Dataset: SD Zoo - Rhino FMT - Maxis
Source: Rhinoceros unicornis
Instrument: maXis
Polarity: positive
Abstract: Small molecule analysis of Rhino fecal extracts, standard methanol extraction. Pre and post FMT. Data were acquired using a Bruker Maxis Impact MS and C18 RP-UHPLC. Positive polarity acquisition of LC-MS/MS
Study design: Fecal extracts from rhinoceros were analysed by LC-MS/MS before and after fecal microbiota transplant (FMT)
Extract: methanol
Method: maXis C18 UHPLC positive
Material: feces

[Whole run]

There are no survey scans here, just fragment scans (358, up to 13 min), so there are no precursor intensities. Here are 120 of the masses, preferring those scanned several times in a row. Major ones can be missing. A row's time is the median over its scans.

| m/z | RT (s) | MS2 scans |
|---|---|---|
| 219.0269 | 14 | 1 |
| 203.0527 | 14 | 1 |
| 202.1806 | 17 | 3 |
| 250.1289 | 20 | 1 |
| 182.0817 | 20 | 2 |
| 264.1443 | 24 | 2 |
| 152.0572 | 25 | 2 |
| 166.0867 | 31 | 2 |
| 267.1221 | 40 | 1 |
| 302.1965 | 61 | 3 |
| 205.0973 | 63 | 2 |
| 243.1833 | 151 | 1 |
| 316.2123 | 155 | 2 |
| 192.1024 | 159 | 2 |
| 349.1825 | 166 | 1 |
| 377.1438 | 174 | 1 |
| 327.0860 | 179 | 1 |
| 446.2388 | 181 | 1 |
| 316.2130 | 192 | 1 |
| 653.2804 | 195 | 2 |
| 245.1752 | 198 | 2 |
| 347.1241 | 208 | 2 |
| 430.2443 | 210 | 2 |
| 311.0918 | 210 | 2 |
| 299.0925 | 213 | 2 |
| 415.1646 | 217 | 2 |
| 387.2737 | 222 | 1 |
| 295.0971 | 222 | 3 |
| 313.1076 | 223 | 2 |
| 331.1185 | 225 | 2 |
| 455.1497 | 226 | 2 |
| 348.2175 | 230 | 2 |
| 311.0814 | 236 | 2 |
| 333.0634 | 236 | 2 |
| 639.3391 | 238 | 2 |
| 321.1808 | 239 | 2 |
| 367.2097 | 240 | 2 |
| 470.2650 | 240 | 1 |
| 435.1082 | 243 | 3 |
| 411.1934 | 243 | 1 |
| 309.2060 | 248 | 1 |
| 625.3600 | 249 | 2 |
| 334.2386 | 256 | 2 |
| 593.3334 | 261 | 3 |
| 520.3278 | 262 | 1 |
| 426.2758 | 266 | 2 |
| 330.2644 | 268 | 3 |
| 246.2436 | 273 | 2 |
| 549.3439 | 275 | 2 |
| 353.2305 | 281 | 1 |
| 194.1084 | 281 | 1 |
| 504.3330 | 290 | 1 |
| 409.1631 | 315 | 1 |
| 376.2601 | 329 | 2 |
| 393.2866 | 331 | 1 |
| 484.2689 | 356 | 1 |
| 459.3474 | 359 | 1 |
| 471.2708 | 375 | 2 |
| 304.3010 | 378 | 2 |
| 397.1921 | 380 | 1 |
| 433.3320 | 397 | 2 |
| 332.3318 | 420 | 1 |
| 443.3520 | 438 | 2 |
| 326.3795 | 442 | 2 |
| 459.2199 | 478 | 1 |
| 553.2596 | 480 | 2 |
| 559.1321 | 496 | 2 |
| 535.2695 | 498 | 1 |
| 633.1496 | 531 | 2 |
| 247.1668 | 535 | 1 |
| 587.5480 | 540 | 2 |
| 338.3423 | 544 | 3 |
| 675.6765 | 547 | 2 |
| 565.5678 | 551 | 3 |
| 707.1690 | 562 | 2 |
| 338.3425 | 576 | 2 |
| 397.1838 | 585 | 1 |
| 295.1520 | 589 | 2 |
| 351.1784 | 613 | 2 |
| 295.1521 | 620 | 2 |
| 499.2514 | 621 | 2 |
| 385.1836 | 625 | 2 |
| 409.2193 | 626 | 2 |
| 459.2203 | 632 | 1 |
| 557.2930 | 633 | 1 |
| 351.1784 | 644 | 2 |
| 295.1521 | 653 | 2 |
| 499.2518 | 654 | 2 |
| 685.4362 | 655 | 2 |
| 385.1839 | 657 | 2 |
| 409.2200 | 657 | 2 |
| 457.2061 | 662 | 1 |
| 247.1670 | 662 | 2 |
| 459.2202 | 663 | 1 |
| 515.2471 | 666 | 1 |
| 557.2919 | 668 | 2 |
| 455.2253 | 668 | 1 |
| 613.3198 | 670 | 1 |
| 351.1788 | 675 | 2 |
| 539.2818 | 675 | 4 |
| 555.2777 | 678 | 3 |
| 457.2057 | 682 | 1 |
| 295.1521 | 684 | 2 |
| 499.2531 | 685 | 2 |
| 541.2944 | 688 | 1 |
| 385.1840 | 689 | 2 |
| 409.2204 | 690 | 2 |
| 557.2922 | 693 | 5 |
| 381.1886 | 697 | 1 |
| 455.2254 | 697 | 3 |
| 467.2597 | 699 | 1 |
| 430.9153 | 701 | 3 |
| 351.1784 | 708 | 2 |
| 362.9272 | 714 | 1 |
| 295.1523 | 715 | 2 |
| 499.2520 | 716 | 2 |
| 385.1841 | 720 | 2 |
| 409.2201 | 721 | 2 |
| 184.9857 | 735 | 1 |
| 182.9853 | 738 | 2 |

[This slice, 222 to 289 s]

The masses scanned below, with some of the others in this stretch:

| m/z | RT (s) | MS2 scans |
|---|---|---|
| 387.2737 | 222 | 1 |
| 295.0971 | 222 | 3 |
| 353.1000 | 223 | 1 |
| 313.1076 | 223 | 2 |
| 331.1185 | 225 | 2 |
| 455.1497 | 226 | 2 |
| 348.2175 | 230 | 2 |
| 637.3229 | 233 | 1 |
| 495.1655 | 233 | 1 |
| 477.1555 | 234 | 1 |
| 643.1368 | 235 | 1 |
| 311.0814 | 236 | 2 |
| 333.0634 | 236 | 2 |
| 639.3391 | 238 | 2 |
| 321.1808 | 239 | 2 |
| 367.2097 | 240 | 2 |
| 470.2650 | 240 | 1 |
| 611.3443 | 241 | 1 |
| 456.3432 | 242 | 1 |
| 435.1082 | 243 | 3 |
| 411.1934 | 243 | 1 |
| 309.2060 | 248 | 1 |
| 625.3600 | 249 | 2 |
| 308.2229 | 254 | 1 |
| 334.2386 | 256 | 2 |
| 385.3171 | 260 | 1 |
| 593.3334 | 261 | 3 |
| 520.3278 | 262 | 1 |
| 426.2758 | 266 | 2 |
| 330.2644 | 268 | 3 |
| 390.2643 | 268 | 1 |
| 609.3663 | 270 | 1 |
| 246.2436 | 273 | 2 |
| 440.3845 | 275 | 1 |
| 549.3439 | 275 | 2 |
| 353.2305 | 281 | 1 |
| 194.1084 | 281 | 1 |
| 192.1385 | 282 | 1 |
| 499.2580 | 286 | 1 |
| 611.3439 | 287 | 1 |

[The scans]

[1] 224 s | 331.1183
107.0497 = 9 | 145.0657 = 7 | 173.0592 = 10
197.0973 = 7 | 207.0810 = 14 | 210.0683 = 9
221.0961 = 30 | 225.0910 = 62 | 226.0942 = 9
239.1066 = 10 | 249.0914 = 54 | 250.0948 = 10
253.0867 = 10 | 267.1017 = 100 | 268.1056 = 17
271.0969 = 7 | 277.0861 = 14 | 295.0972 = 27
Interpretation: Ion C18H19O6+, likely [M+H]+ of C18H18O6; structure open. Confidence 1.00.
Peak assignments: 107.0497 = C7H7O+; 145.0657 = C10H9O+; 173.0592 = C11H9O2+; 197.0973 = C14H13O+; 207.0810 = C15H11O+; 221.0961 = C16H13O+; 225.0910 = C15H13O2+; 239.1066 = C16H15O2+ (loss of C2H4O4); 249.0914 = C17H13O2+; 253.0867 = C16H13O3+ (loss of C2H6O3); 267.1017 = C17H15O3+ (loss of CH2O2 + H2O); 271.0969 = C16H15O4+ (loss of C2H4O2); 277.0861 = C18H13O3+ (loss of 3 H2O); 295.0972 = C18H15O4+ (loss of 2 H2O)

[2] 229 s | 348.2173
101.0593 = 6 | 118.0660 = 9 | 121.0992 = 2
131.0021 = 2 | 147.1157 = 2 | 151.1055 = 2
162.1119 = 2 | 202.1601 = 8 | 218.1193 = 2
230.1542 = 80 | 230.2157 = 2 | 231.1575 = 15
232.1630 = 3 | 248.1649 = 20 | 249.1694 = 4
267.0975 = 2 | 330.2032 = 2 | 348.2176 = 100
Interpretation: Ion formula C20H30NO4+; adduct and structure open. Confidence 0.99.
Peak assignments: 101.0593 = C5H9O2+; 118.0660 = C8H8N+; 202.1601 = C14H20N+; 230.1542 = C15H20NO+; 248.1649 = C15H22NO2+; 348.2176 = precursor

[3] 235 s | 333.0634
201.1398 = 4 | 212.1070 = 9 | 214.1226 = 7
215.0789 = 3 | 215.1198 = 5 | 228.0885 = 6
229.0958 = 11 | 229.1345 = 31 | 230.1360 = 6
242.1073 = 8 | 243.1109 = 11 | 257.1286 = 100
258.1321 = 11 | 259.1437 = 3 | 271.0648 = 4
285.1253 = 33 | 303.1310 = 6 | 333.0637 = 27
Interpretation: Ion formula C12H14N4NaO4S+; adduct and structure open. Another ion of the same compound would help confirm this. Some main peaks are unassigned, so the spectrum may be mixed.

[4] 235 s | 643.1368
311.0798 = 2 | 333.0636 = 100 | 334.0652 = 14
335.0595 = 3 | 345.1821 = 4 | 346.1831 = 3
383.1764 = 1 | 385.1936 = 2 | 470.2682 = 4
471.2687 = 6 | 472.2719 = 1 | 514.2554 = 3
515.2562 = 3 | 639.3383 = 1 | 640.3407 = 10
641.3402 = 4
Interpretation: Ion formula probably C24H28N8NaO8S2+. This scan alone may not settle the call. Confidence 0.78.

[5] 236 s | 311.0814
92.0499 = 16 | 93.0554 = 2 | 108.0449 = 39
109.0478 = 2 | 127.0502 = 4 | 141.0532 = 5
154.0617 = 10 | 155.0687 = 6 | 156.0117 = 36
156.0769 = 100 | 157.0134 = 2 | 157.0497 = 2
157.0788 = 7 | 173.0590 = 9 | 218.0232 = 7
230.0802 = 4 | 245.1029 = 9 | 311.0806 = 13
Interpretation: [M+H]+ of C12H14N4O4S, probably Sulfadimethoxine, COc1cc(NS(=O)(=O)c2ccc(N)cc2)nc(OC)n1. Confidence 0.79. Class: Benzene and substituted derivatives.
Possible structures for C12H14N4O4S [M+H]+ (probability): Sulfadimethoxine, COc1cc(NS(=O)(=O)c2ccc(N)cc2)nc(OC)n1, p=0.79; sulphamoprine, COc1cc(OC)nc(NS(=O)(=O)c2ccc(N)cc2)n1, p=0.09; Sulfadoxine, COc1ncnc(NS(=O)(=O)c2ccc(N)cc2)c1OC, p=0.05; not listed, p=0.07
Peak assignments: 92.0499 = C6H6N+; 108.0449 = C6H6NO+; 127.0502 = C5H7N2O2+; 154.0617 = C6H8N3O2+; 156.0117 = C6H6NO2S+; 156.0769 = C6H10N3O2+; 218.0232 = C6H8N3O4S+ (loss of C6H7N); 245.1029 = C12H13N4O2+ (loss of H2O2S); 311.0806 = precursor

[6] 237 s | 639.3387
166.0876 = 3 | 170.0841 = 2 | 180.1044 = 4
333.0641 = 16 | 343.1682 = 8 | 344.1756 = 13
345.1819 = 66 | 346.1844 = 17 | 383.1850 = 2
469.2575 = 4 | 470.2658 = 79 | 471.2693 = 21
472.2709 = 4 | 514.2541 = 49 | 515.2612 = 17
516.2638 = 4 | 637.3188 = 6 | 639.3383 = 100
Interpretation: Ion formula probably C34H47N4O8+. Confidence 0.66.
Peak assignments: 166.0876 = C9H12NO2+; 344.1756 = C22H22N3O+; 345.1819 = C19H25N2O4+; 470.2658 = C26H36N3O5+; 514.2541 = C27H36N3O7+; 515.2612 = C29H39O8+; 639.3383 = precursor

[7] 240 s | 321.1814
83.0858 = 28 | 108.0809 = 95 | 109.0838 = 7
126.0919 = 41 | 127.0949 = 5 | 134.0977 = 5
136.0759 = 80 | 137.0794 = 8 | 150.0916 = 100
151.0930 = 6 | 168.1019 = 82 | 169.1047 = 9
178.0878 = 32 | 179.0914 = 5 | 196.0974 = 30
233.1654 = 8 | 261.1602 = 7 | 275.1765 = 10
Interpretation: Ion C17H25N2O4+, likely [M+H]+ of C17H24N2O4; structure open. Confidence 0.90.
Peak assignments: 83.0858 = C6H11+; 108.0809 = C7H10N+; 126.0919 = C7H12NO+; 134.0977 = C9H12N+; 136.0759 = C8H10NO+; 150.0916 = C9H12NO+; 168.1019 = C9H14NO2+; 178.0878 = C10H12NO2+; 196.0974 = C10H14NO3+; 233.1654 = C14H21N2O+ (loss of C3H4O3); 261.1602 = C15H21N2O2+ (loss of C2H4O2); 275.1765 = C16H23N2O2+ (loss of CH2O2)

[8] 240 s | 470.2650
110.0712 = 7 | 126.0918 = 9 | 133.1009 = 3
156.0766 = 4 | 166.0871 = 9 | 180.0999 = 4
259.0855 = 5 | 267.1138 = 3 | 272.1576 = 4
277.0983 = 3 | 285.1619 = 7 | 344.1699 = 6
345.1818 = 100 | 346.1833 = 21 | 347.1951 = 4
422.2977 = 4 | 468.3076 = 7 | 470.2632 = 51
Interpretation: Ion formula probably C26H36N3O5+. Possibly formed in the source. Confidence 0.71.
Peak assignments: 110.0712 = C5H8N3+; 126.0918 = C7H12NO+; 156.0766 = C6H10N3O2+; 166.0871 = C9H12NO2+; 285.1619 = C17H21N2O2+; 345.1818 = C19H25N2O4+; 470.2632 = precursor

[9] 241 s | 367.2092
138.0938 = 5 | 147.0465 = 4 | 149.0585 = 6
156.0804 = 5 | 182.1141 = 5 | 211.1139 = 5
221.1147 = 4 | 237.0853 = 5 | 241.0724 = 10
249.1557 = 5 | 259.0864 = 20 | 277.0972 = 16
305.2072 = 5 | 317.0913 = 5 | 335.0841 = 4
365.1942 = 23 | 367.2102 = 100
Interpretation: Ion formula probably C18H32NaO6+. This scan alone may not settle the call.

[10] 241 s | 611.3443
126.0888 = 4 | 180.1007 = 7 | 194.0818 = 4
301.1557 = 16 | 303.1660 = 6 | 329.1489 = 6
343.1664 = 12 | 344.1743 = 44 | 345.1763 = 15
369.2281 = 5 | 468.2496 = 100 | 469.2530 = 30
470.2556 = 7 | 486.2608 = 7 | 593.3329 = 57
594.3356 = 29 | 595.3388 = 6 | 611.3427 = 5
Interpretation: Ion C33H47N4O7+, likely [M+H]+ of C33H46N4O7; structure open. Confidence 0.98. Class: Tetrapyrroles and derivatives.
Possible structures for C33H46N4O7 [M+H]+ (probability): CCC1C(C=C2NC(Cc3[nH]c(CC4NC(=O)C(C(C)O)=C4C)c(C)c3CCC(=O)O)=C(CCC(=O)O)C2C)NC(=O)C1C, p=0.06; CC=C1C(O)NC(Cc2[nH]c(C=c3[nH]c(=C(O)C4NC(=O)C(C)C4CC)c(C)c3CCC(=O)O)c(CCC(=O)O)c2C)C1C, p=0.06; not listed, p=0.88
Peak assignments: 194.0818 = C10H12NO3+; 301.1557 = C17H21N2O3+; 303.1660 = C12H23N4O5+; 343.1664 = C19H23N2O4+; 468.2496 = C26H34N3O5+; 486.2608 = C26H36N3O6+; 593.3329 = C33H45N4O6+ (loss of H2O); 611.3427 = precursor

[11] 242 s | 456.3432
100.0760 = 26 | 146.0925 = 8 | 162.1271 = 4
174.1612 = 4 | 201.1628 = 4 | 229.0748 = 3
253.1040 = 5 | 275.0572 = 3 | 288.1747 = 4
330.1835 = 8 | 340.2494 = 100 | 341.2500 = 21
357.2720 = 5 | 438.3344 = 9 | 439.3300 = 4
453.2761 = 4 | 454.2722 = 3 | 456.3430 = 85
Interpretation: Ion formula probably C24H46N3O5+. Confidence 0.88.
Peak assignments: 100.0760 = C5H10NO+; 146.0925 = C5H12N3O2+; 174.1612 = C8H20N3O+; 340.2494 = C19H34NO4+; 438.3344 = C24H44N3O4+ (loss of H2O); 456.3430 = precursor

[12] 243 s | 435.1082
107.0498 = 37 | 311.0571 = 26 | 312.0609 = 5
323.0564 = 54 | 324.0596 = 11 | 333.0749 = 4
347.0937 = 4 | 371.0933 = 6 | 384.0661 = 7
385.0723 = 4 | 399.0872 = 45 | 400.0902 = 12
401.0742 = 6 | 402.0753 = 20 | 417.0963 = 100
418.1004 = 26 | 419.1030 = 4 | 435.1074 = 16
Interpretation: Ion C24H19O8+, likely [M+H]+ of C24H18O8; structure open. Confidence 0.94.
Peak assignments: 107.0498 = C7H7O+; 311.0571 = C17H11O6+; 323.0564 = C18H11O6+; 347.0937 = C21H15O5+ (loss of C3H4O3); 371.0933 = C23H15O5+ (loss of CH2O2 + H2O); 385.0723 = C23H13O6+; 399.0872 = C24H15O6+ (loss of 2 H2O); 417.0963 = C24H17O7+ (loss of H2O); 435.1074 = precursor

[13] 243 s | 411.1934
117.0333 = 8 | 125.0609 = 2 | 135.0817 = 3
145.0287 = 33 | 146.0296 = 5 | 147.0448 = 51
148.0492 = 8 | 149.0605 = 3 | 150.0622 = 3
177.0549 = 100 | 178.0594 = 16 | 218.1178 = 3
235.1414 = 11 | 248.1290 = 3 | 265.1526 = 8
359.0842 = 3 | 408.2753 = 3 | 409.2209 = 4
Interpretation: Tentatively COc1cc(C=CC(=O)NCCCCNC(=O)C=Cc2ccc(O)cc2)ccc1O (C23H26N2O5, [M+H]+). Confidence 0.66. Class: Cinnamic acids and derivatives.
Possible structures for C23H26N2O5 [M+H]+ (probability): COc1cc(C=CC(=O)NCCCCNC(=O)C=Cc2ccc(O)cc2)ccc1O, p=0.66; Coumaroyl feruloylputrescine, COc1cc(C=CC(=O)N(CCCCN)C(=O)C=Cc2ccc(O)cc2)ccc1O, p=0.07; not listed, p=0.27
Peak assignments: 117.0333 = C8H5O+; 145.0287 = C9H5O2+; 147.0448 = C9H7O2+; 177.0549 = C10H9O3+

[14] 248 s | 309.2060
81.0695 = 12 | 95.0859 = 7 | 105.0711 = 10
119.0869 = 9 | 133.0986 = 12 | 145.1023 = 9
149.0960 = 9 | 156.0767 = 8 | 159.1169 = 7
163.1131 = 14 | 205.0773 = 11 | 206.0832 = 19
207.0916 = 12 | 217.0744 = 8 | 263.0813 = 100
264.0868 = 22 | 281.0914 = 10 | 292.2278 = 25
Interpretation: Ion formula probably C18H29O4+. This scan alone may not settle the call. Some main peaks are unassigned, so the spectrum may be mixed.

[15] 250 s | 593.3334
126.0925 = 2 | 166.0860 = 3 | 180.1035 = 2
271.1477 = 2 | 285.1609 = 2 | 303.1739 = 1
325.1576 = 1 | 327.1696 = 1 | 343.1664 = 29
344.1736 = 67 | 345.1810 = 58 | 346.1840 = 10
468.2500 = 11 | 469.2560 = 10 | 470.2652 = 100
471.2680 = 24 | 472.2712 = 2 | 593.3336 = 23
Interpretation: Ion C33H45N4O6+, likely [M+H]+ of C33H44N4O6; structure open. Confidence 0.99.
Possible structures for C33H44N4O6 [M+H]+ (probability): Urobilinogen, CCC1=C(C)C(Cc2[nH]c(Cc3[nH]c(CC4NC(=O)C(C)=C4CC)c(C)c3CCC(=O)O)c(CCC(=O)O)c2C)NC1=O, p=0.49; CCC1=C(C)C(Cc2[nH]c(Cc3[nH]c(CC4NC(=O)C(CC)=C4C)c(C)c3CCC(=O)O)c(CCC(=O)O)c2C)NC1=O, p=0.03; CCC=C(C)C(Cc1[nH]c(C=C2N=C(CC3NC(=O)C(C)=C3CC)C(C)=C2CCC(=O)O)c(CCC(=O)O)c1C)NC=O, p=0.03; not listed, p=0.45
Peak assignments: 343.1664 = C19H23N2O4+; 345.1810 = C19H25N2O4+; 468.2500 = C26H34N3O5+; 469.2560 = C28H37O6+; 470.2652 = C26H36N3O5+; 593.3336 = precursor

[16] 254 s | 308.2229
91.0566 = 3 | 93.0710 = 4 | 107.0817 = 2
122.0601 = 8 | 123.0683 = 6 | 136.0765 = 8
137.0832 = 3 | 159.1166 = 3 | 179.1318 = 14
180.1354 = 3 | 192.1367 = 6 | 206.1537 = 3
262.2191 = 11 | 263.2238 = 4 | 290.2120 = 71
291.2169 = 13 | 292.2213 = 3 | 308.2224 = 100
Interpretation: Ion C18H30NO3+, likely [M+H]+ of C18H29NO3; structure open. Confidence 0.97.
Peak assignments: 93.0710 = C7H9+; 122.0601 = C7H8NO+; 136.0765 = C8H10NO+; 159.1166 = C12H15+; 262.2191 = C17H28NO+ (loss of CH2O2); 290.2120 = C18H28NO2+ (loss of H2O); 308.2224 = precursor

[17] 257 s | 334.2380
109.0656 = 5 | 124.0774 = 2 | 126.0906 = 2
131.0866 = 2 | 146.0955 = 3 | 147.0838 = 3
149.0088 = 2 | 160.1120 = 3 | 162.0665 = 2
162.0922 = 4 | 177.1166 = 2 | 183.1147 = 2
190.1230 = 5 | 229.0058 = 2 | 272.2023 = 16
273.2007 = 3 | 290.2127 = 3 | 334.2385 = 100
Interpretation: Ion formula probably C20H32NO3+. Confidence 0.79.
Peak assignments: 109.0656 = C7H9O+; 126.0906 = C7H12NO+; 131.0866 = C10H11+; 160.1120 = C11H14N+; 162.0922 = C10H12NO+; 190.1230 = C12H16NO+; 272.2023 = C18H26NO+ (loss of C2H6O2); 290.2127 = C18H28NO2+ (loss of C2H4O); 334.2385 = precursor

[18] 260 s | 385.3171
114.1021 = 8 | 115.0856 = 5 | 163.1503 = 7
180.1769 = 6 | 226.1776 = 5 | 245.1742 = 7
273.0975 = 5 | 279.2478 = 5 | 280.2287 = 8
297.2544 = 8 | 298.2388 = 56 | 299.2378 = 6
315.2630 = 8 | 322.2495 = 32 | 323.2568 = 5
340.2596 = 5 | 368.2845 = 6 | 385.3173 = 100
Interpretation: By mass alone: 114.1021 C5H12N3+. Candidate ion formulas, none certain: C20H41N4O3+ 0.13. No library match.

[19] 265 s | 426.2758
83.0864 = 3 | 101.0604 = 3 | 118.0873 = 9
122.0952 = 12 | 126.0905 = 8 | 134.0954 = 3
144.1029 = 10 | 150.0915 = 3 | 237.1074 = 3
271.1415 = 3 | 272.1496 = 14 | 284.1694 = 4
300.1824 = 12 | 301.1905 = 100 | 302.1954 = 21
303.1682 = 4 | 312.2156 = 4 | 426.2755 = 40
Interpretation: Ion formula probably C25H36N3O3+. Confidence 0.69.
Peak assignments: 118.0873 = C5H12NO2+; 126.0905 = C7H12NO+; 144.1029 = C7H14NO2+; 301.1905 = C18H25N2O2+; 426.2755 = precursor

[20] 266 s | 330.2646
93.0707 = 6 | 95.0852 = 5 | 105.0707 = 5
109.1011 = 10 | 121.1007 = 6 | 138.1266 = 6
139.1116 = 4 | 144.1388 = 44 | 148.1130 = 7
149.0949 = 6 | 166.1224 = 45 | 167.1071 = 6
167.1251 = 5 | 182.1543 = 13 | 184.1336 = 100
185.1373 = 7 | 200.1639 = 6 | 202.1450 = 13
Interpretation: Ion C18H36NO4+, likely [M+H]+ of C18H35NO4; structure open. Confidence 0.80.
Peak assignments: 93.0707 = C7H9+; 95.0852 = C7H11+; 105.0707 = C8H9+; 109.1011 = C8H13+; 121.1007 = C9H13+; 139.1116 = C9H15O+; 144.1388 = C8H18NO+; 148.1130 = C10H14N+; 166.1224 = C10H16NO+; 167.1071 = C10H15O2+; 182.1543 = C11H20NO+; 184.1336 = C10H18NO2+; 200.1639 = C11H22NO2+; 202.1450 = C10H20NO3+

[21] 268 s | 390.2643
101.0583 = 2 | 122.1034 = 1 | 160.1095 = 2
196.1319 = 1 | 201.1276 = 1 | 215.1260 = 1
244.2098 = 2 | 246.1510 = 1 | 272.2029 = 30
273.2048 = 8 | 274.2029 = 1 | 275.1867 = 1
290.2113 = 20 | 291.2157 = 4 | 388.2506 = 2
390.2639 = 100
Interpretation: Ion C23H36NO4+, likely [M+H]+ of C23H35NO4; structure open. Confidence 0.79.
Peak assignments: 201.1276 = C14H17O+; 246.1510 = C15H20NO2+; 272.2029 = C18H26NO+; 274.2029 = C14H28NO4+; 290.2113 = C18H28NO2+; 390.2639 = precursor

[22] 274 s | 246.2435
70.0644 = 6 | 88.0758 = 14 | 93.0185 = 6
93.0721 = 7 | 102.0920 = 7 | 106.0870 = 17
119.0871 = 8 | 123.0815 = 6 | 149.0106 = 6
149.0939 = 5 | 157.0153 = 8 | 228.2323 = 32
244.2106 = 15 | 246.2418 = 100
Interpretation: Ion formula C14H32NO2+; adduct and structure open. Confidence 0.93.
Peak assignments: 70.0644 = C4H8N+; 88.0758 = C4H10NO+; 102.0920 = C5H12NO+; 106.0870 = C4H12NO2+; 228.2323 = C14H30NO+ (loss of H2O); 246.2418 = precursor

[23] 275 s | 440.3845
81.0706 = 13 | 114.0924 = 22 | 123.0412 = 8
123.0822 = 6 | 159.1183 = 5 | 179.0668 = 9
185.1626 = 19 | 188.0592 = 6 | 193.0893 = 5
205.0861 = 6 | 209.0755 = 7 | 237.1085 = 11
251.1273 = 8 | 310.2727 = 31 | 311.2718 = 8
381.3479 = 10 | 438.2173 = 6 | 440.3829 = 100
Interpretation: By mass alone: 159.1183 C12H15+, 114.0924 C6H12NO+, 81.0706 C6H9+. No confident formula. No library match.

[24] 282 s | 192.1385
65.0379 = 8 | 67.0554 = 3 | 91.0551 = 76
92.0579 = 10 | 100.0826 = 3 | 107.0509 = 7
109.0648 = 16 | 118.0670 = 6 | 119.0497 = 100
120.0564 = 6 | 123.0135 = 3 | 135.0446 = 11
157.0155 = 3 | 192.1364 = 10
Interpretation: Ion formula C12H18NO+; adduct and structure open. Confidence 1.00. Class: Benzene and substituted derivatives.
Peak assignments: 65.0379 = C5H5+; 91.0551 = C7H7+; 109.0648 = C7H9O+ (loss of C5H9N); 119.0497 = C8H7O+ (loss of C4H11N)

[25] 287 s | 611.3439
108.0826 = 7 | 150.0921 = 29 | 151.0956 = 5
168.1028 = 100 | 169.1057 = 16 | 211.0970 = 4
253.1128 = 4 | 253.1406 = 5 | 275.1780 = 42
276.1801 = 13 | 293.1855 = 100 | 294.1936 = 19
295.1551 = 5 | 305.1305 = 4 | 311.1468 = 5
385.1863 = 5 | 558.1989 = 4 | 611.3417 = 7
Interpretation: Ion C33H47N4O7+, likely [M+H]+ of C33H46N4O7; structure open. This scan alone may not settle the call. Confidence 0.77.
Peak assignments: 150.0921 = C9H12NO+; 168.1028 = C9H14NO2+; 253.1406 = C9H21N2O6+; 293.1855 = C16H25N2O3+; 294.1936 = C13H28NO6+; 385.1863 = C20H25N4O4+; 611.3417 = precursor

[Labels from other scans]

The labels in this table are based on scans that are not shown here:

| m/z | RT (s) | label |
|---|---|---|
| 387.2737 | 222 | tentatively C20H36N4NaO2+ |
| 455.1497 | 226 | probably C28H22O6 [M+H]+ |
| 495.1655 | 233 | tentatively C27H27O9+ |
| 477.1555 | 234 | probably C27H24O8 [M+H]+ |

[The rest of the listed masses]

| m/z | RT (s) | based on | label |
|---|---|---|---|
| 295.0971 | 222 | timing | probably [M+H-2H2O]+ of the molecule that gives 331.1185 (C18H18O6) |
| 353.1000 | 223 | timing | probably [M+Na]+ of the molecule that gives 331.1185 (C18H18O6) |
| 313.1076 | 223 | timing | probably [M+H-H2O]+ of the molecule that gives 331.1185 (C18H18O6) |
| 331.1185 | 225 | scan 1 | probably C18H18O6 [M+H]+ |
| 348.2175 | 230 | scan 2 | C20H30NO4+ |
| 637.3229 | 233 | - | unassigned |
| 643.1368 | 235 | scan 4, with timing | probably [2M+Na]+ of the molecule that gives 311.0814 (likely Sulfadimethoxine), often an added standard |
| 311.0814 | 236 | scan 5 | likely Sulfadimethoxine, C12H14N4O4S [M+H]+, often an added standard |
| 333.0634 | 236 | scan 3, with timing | probably [M+Na]+ of the molecule that gives 311.0814 (likely Sulfadimethoxine), often an added standard |
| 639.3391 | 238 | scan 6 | tentatively C34H47N4O8+ |
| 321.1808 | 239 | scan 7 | probably C17H24N2O4 [M+H]+ |
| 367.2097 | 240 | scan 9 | tentatively C18H32NaO6+ |
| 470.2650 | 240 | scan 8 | tentatively C26H36N3O5+ |
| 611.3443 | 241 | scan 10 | probably C33H46N4O7 [M+H]+ |
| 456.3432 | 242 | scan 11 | tentatively C24H46N3O5+ |
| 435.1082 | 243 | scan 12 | probably C24H18O8 [M+H]+ |
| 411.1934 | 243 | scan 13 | tentatively COc1cc(C=CC(=O)NCCCCNC(=O)C=Cc2ccc(O)cc2)ccc1O, C23H26N2O5 [M+H]+ |
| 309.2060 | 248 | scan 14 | tentatively C18H29O4+ (the spectrum may be mixed) |
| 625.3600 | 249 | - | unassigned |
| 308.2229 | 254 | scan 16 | probably C18H29NO3 [M+H]+ |
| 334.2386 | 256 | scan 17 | tentatively C20H32NO3+ |
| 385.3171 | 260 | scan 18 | unassigned |
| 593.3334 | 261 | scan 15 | probably C33H44N4O6 [M+H]+ |
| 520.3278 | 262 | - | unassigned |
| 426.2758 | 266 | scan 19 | tentatively C25H36N3O3+ |
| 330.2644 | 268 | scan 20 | probably C18H35NO4 [M+H]+ |
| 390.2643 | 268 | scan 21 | probably C23H35NO4 [M+H]+ |
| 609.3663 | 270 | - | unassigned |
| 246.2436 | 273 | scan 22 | C14H32NO2+ |
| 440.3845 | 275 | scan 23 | unassigned |
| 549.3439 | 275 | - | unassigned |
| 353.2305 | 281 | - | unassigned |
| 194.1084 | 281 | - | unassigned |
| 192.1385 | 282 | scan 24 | C12H18NO+ |
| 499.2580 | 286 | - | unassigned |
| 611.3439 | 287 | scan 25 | probably C33H46N4O7 [M+H]+ |

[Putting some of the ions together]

- At 225 s, 4 masses probably come from one molecule, C18H18O6: 331.1185 [M+H]+, 353.1000 [M+Na]+, 313.1076 [M+H-H2O]+ and 295.0971 [M+H-2H2O]+.
- At 236 s, 3 masses probably come from one molecule, likely Sulfadimethoxine (C12H14N4O4S), often an added standard: 311.0814 [M+H]+, 333.0634 [M+Na]+ and 643.1368 [2M+Na]+.